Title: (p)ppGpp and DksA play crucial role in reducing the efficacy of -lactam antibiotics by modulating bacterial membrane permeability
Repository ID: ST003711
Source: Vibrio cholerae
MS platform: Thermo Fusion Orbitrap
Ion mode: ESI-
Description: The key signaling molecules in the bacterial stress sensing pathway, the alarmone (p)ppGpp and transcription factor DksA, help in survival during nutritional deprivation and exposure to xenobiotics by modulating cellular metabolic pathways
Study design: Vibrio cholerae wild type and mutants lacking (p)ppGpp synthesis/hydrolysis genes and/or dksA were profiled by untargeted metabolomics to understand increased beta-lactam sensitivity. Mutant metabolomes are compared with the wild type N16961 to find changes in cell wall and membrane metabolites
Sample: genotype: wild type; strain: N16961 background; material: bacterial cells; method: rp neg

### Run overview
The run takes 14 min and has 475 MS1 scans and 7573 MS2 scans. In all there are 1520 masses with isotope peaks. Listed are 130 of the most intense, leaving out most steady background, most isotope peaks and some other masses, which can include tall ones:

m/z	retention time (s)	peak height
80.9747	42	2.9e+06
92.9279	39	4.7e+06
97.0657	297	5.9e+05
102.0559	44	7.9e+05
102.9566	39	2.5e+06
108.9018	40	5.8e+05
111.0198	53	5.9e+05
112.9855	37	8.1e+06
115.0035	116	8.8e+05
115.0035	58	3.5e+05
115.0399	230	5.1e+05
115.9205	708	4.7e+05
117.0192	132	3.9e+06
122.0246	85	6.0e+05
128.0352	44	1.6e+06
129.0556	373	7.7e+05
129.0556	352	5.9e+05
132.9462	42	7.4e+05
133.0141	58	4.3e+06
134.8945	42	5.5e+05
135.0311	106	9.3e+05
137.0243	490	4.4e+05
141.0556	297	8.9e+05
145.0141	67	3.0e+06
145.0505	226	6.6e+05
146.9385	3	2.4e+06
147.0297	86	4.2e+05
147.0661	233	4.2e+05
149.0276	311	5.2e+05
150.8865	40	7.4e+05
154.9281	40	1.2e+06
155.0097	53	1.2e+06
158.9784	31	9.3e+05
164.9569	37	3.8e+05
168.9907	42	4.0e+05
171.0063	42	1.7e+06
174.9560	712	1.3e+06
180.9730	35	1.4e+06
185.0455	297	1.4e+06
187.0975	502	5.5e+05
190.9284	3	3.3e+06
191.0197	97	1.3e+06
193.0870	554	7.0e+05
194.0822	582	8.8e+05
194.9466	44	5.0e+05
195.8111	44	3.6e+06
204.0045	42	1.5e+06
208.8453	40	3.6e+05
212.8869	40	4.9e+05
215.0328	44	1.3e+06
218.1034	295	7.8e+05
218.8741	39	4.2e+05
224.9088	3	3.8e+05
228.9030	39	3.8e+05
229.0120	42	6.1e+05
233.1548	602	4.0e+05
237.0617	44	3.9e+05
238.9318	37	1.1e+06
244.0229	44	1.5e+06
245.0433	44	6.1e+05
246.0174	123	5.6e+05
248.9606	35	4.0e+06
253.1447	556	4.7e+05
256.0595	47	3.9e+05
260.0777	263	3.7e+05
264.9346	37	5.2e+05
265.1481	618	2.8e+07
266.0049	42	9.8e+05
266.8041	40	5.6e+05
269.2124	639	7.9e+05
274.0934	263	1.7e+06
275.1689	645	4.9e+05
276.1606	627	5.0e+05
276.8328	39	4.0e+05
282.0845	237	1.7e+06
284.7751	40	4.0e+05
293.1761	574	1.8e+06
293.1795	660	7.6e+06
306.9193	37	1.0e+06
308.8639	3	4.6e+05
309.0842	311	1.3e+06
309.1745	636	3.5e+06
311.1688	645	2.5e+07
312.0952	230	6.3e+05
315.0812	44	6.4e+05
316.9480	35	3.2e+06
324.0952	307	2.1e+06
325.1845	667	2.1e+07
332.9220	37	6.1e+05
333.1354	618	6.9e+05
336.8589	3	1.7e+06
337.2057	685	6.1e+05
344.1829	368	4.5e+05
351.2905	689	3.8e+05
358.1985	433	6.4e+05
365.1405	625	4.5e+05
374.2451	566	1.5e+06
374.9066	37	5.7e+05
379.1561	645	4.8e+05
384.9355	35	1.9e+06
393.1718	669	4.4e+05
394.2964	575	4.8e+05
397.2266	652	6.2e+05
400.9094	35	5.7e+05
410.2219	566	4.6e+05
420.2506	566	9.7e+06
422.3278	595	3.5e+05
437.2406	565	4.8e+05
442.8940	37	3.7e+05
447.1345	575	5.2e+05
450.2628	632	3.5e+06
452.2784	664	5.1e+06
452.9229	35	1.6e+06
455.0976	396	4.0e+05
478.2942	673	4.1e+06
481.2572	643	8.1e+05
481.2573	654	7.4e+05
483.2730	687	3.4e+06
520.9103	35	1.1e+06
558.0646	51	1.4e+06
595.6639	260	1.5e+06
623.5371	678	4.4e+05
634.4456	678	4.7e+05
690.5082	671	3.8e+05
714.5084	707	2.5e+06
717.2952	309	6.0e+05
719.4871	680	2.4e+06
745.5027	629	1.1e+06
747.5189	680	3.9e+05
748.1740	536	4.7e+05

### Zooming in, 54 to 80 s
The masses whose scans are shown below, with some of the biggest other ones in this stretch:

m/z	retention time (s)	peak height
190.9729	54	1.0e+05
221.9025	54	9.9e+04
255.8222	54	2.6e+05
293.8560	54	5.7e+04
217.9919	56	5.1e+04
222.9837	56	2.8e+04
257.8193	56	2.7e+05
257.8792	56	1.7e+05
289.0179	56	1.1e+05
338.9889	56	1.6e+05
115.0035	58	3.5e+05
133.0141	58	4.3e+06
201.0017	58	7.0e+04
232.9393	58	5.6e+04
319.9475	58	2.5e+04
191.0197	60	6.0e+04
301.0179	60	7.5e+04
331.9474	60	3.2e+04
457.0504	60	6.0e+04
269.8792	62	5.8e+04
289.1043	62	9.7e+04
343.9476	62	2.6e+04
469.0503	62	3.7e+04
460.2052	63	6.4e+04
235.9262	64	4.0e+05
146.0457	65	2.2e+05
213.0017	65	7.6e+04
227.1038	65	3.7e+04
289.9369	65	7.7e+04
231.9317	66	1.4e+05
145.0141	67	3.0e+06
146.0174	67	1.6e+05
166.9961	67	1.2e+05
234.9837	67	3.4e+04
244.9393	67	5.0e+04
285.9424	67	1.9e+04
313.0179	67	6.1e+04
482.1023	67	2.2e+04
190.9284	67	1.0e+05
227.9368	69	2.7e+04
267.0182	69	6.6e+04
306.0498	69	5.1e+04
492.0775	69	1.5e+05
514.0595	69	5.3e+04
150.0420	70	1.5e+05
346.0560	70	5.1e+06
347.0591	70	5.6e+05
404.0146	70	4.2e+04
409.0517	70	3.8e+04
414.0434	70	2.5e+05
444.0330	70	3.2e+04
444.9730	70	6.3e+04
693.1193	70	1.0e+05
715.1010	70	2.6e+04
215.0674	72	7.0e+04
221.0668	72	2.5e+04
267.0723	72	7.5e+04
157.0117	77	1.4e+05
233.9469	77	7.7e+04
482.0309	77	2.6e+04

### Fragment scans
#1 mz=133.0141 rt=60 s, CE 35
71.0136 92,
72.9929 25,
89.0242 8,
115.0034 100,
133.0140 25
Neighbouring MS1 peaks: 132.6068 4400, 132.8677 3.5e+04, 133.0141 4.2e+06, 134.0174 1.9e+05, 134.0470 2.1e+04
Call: Fragment formulas: 115.0034 C4H3O4-, 72.9929 C2HO3-, 71.0136 C3H3O2-. The ion is C4H5O5-. Likely class: Hydroxy acids and derivatives.

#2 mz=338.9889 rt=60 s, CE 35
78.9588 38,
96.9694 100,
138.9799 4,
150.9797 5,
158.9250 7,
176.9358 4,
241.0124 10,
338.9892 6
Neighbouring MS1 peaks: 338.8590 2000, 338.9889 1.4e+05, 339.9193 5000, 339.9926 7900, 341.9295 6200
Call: Assigned product ions: 96.9694 H2O4P-, 78.9588 O3P-. Ion C6H13O12P2-, likely [M-H]- of C6H14O12P2; structure open.

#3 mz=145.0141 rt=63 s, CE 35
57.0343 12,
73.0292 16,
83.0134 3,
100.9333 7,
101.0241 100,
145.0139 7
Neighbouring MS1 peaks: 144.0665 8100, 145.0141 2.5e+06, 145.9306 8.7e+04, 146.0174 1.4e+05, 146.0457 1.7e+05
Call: Assigned ions: 101.0241 C4H5O3-, 73.0292 C3H5O2-. Alpha-ketoglutaric acid, C5H6O5, [M-H]-, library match (level 2). SMILES O=C(CCC(=O)O)C(=O)O Regioisomers cannot be ruled out by MS2. (Organic acids and derivatives > Keto acids and derivatives)

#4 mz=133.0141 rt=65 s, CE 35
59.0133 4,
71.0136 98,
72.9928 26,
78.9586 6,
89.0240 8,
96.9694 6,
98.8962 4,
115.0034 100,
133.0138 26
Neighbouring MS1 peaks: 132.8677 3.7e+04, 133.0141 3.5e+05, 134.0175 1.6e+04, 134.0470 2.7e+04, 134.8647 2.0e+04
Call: Fragments: 115.0034 C4H3O4-, 89.0240 C3H5O3-, 72.9928 C2HO3-, 71.0136 C3H3O2-. The ion is C4H5O5-.

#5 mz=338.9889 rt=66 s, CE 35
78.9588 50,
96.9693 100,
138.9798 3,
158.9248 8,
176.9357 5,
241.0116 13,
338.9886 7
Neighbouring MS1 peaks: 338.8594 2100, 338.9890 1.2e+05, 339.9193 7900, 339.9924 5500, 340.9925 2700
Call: Ion C6H13O12P2-, likely [M-H]- of C6H14O12P2; structure open. Likely class: Organooxygen compounds.

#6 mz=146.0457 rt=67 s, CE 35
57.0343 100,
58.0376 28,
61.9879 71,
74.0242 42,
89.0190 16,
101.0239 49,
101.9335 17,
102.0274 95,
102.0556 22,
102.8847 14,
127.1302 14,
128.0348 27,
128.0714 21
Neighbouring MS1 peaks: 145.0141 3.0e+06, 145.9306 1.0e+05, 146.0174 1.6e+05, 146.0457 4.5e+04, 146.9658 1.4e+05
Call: Assigned product ions: 101.0239 C4H5O3-, 74.0242 C2H4NO2-, 57.0343 C3H5O-. The ion is C5H8NO4-.

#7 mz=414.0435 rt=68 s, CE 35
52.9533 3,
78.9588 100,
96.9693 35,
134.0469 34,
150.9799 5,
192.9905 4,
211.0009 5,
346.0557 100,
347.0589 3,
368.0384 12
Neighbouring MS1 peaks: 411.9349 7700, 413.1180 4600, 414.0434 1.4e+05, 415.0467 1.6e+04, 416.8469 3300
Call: The ion is C11H14N5NaO9P-. Likely class: Purine nucleotides. This ion alone may not settle the call.

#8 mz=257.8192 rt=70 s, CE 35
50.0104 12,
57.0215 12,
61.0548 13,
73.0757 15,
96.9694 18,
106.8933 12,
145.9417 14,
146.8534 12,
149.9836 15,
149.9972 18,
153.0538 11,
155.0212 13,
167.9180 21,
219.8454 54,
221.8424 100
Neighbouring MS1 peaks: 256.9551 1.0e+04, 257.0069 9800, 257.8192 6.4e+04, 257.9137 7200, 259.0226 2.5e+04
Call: Reads as inorganic or metal-containing ion.

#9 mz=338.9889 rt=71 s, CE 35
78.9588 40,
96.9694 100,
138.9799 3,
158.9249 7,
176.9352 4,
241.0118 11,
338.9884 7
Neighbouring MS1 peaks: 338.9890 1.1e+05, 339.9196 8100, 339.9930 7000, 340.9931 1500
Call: Fragment formulas: 241.0118 C6H10O8P-, 96.9694 H2O4P-, 78.9588 O3P-. Ion C6H13O12P2-, likely [M-H]- of C6H14O12P2; structure open. Likely class: Organooxygen compounds.

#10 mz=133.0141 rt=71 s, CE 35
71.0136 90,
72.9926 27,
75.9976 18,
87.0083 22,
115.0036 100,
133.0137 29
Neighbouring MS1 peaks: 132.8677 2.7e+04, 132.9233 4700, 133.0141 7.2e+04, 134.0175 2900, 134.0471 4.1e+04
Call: Fragment formulas: 115.0036 C4H3O4-, 71.0136 C3H3O2-. The ion is C4H5O5-.

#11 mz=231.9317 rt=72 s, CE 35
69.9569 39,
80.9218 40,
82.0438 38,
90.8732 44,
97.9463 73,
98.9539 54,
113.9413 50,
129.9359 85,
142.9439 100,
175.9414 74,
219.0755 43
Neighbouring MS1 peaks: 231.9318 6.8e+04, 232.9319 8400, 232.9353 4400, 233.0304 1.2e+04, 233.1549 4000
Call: Reads as inorganic or metal-containing ion.

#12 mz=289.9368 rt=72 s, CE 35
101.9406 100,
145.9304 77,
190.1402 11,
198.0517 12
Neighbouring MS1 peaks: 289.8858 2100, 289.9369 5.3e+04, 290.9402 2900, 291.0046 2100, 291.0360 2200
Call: Reads as inorganic or metal-containing ion.

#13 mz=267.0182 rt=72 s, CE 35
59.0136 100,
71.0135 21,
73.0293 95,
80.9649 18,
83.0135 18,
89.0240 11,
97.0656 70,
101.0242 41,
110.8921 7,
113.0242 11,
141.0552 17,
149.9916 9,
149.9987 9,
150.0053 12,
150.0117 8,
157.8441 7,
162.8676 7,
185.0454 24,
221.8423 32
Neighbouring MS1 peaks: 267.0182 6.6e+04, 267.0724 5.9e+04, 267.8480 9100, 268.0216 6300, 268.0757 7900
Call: Assigned ions: 97.0656 C6H9O-, 73.0293 C3H5O2-, 59.0136 C2H3O2-. C8H11O8S- fits the precursor's mass; [M-H]- of C8H12O8S. Structure not assigned.

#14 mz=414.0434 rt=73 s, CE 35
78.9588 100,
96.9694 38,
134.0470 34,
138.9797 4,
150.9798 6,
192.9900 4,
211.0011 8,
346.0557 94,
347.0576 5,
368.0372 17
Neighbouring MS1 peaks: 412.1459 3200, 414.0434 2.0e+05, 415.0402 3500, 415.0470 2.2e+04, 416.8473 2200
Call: The ion is C11H14N5NaO9P-. Likely class: Purine nucleotides. This ion alone may not settle the call.

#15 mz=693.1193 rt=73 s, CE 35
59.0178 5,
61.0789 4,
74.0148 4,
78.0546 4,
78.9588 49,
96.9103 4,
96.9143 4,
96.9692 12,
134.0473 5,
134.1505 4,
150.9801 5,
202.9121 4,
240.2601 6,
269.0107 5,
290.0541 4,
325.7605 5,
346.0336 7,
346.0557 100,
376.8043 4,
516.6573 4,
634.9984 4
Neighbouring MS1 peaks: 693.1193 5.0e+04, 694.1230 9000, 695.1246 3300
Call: Fragment formulas: 150.9801 C3H4O5P-, 134.0473 C5H4N5-, 96.9692 H2O4P-, 78.9588 O3P-. The ion is C20H27N10O14P2-. Likely class: Purine nucleotides.

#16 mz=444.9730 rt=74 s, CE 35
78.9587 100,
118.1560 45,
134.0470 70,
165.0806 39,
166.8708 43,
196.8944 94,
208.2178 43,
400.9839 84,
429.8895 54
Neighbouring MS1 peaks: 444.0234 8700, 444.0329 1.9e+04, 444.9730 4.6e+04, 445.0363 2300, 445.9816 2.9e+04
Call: Reads as inorganic or metal-containing ion.

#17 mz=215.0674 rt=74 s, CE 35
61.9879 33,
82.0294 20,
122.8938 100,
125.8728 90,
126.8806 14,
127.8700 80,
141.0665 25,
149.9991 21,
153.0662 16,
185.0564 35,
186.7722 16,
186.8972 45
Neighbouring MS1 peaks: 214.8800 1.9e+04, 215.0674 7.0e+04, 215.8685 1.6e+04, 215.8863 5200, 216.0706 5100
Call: Mass differences fit CH2O to 185.0564, C2H2O3 to 141.0665. Assigned ions: 185.0564 C7H9N2O4-, 153.0662 C7H9N2O2-, 141.0665 C6H9N2O2-, 82.0294 C4H4NO-. The ion is C8H11N2O5-. Much of the strong signal is not assigned to this ion.

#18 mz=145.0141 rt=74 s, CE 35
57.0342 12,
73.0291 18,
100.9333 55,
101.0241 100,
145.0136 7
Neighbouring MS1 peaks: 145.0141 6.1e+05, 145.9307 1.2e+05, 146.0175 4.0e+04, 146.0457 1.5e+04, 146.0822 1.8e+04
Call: Mass differences fit CO2 to 101.0241. Assigned product ions: 101.0241 C4H5O3-, 73.0291 C3H5O2-. Tentatively Alpha-ketoglutaric acid, O=C(O)CCC(=O)C(=O)O (C5H6O5, [M-H]-).
Chance of each structure for C5H6O5 [M-H]-: 0.51 Alpha-ketoglutaric acid, O=C(O)CCC(=O)C(=O)O; 0.03 2-formyl-2-methylpropanedioic acid, CC(C=O)(C(=O)O)C(=O)O; 0.46 not listed

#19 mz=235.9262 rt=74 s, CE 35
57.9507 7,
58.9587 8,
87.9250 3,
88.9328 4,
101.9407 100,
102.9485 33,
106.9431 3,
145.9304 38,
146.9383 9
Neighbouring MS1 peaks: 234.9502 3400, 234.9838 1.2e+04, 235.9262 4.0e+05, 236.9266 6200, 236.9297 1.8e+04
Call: Reads as inorganic or metal-containing ion.

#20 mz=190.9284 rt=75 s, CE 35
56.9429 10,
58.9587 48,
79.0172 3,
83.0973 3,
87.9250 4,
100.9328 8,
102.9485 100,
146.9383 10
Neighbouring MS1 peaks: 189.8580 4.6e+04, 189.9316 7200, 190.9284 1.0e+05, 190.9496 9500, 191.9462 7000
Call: Reads as inorganic or metal-containing ion.

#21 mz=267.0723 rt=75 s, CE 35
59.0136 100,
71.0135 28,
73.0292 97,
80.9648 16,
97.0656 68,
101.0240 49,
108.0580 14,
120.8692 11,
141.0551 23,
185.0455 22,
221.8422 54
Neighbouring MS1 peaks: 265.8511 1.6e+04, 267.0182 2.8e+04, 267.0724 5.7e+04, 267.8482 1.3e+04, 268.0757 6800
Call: Fragments: 101.0240 C4H5O3-, 97.0656 C6H9O-, 73.0292 C3H5O2-, 59.0136 C2H3O2-. The ion is C9H15O9-.

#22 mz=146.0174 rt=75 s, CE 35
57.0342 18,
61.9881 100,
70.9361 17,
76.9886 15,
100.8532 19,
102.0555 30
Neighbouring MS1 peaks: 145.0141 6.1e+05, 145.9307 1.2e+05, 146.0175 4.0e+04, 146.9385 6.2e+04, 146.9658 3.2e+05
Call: The ion is C5H5O5-. The selected precursor is its M+1 isotope peak. The spectrum may be mixed.

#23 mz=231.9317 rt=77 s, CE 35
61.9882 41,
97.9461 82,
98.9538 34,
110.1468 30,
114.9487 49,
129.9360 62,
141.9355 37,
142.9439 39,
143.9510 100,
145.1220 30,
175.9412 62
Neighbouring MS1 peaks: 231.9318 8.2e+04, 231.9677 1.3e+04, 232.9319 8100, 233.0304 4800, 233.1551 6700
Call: Reads as inorganic or metal-containing ion.

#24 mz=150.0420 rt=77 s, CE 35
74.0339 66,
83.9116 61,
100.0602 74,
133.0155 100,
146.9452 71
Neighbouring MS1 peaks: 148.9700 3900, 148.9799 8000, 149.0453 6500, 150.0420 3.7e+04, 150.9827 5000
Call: Mass differences fit NH3 to 133.0155. Ion C5H4N5O-, likely [M-H]- of C5H5N5O; structure open. Much of the strong signal is not assigned to this ion.

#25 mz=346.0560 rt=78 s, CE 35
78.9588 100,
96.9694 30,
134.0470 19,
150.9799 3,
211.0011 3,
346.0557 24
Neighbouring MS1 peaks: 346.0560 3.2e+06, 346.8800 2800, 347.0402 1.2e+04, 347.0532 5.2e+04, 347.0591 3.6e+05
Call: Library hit: adenosine 5'-monophosphate; C10H14N5O7P; [M-H]-; Nc1ncnc2c1ncn2C1OC(COP(=O)(O)O)C(O)C1O. Could also be 3'-AMP (Nc1ncnc2c1ncn2C1OC(CO)C(OP(=O)(O)O)C1O).

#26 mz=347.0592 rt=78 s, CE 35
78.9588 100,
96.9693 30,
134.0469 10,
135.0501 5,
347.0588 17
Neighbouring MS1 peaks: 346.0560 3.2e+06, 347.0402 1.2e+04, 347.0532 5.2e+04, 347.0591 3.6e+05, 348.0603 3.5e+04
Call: [M-H]- of C10H14N5O7P, probably adenosine 5'-monophosphate, Nc1ncnc2c1ncn2C1OC(COP(=O)(O)O)C(O)C1O. The selected precursor is its M+1 isotope peak.

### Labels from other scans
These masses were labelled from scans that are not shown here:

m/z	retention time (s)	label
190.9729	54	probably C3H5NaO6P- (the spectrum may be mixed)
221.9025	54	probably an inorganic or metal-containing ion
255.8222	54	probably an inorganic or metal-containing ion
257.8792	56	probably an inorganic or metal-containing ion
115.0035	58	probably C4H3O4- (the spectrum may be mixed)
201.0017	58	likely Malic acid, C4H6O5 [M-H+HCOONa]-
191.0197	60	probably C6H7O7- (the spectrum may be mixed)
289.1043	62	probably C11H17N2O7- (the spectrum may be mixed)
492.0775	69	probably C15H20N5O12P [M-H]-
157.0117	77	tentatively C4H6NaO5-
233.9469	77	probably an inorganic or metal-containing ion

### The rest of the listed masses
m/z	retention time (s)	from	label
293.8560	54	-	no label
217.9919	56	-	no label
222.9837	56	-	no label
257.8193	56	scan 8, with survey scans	probably an isotope peak of 255.8222
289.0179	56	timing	probably [2M+Na-2H]- of the molecule that gives 201.0017 (likely Malic acid)
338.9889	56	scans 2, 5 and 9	probably C6H14O12P2 [M-H]-
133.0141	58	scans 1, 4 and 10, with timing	probably [M-H]- of the molecule that gives 201.0017 (likely Malic acid)
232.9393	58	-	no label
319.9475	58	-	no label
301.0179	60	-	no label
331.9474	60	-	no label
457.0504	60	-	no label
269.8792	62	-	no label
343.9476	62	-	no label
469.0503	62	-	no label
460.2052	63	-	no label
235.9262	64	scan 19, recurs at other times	probably an inorganic or metal-containing ion (perhaps background, or a peak's tail)
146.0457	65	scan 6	C5H8NO4-
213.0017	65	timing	probably [M-H+HCOONa]- of the molecule that gives 145.0141 (putatively Alpha-ketoglutaric acid)
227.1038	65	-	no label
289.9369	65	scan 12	probably an inorganic or metal-containing ion
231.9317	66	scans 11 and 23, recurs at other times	probably an inorganic or metal-containing ion (perhaps background, or a peak's tail)
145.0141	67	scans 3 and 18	putatively Alpha-ketoglutaric acid, C5H6O5 [M-H]-
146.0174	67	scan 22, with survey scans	probably an isotope peak of 145.0141
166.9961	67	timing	probably [M+Na-2H]- of the molecule that gives 145.0141 (putatively Alpha-ketoglutaric acid)
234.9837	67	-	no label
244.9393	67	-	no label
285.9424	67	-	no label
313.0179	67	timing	probably [2M+Na-2H]- of the molecule that gives 145.0141 (putatively Alpha-ketoglutaric acid)
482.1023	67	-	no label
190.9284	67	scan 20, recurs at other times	probably an inorganic or metal-containing ion (perhaps background, or a peak's tail)
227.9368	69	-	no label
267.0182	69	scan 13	probably C8H12O8S [M-H]-
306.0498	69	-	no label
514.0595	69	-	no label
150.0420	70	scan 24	probably C5H5N5O [M-H]- (the spectrum may be mixed)
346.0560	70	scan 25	putatively adenosine 5'-monophosphate or an isomer, C10H14N5O7P [M-H]-
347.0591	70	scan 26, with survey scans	probably an isotope peak of 346.0560
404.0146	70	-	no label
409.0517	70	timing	probably [M+NO3]- of the molecule that gives 346.0560 (putatively adenosine 5'-monophosphate or an isomer)
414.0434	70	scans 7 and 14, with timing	probably [M-H+HCOONa]- of the molecule that gives 346.0560 (putatively adenosine 5'-monophosphate or an isomer)
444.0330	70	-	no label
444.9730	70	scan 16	probably an inorganic or metal-containing ion
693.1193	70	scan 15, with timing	probably [2M-H]- of the molecule that gives 346.0560 (putatively adenosine 5'-monophosphate or an isomer)
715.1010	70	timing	probably [2M+Na-2H]- of the molecule that gives 346.0560 (putatively adenosine 5'-monophosphate or an isomer)
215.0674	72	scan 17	probably C8H11N2O5- (the spectrum may be mixed)
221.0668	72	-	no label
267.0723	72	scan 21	C9H15O9-
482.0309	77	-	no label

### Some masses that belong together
- At 58 s, 3 masses probably come from one molecule, likely Malic acid (C4H6O5): 201.0017 [M-H+HCOONa]-, 133.0141 [M-H]- and 289.0179 [2M+Na-2H]-.
- At 67 s, 4 masses probably come from one molecule, putatively Alpha-ketoglutaric acid (C5H6O5): 145.0141 [M-H]-, 166.9961 [M+Na-2H]-, 213.0017 [M-H+HCOONa]- and 313.0179 [2M+Na-2H]-.
- At 70 s, 5 masses probably come from one molecule, putatively adenosine 5'-monophosphate or an isomer (C10H14N5O7P): 346.0560 [M-H]-, 409.0517 [M+NO3]-, 414.0434 [M-H+HCOONa]-, 693.1193 [2M-H]- and 715.1010 [2M+Na-2H]-.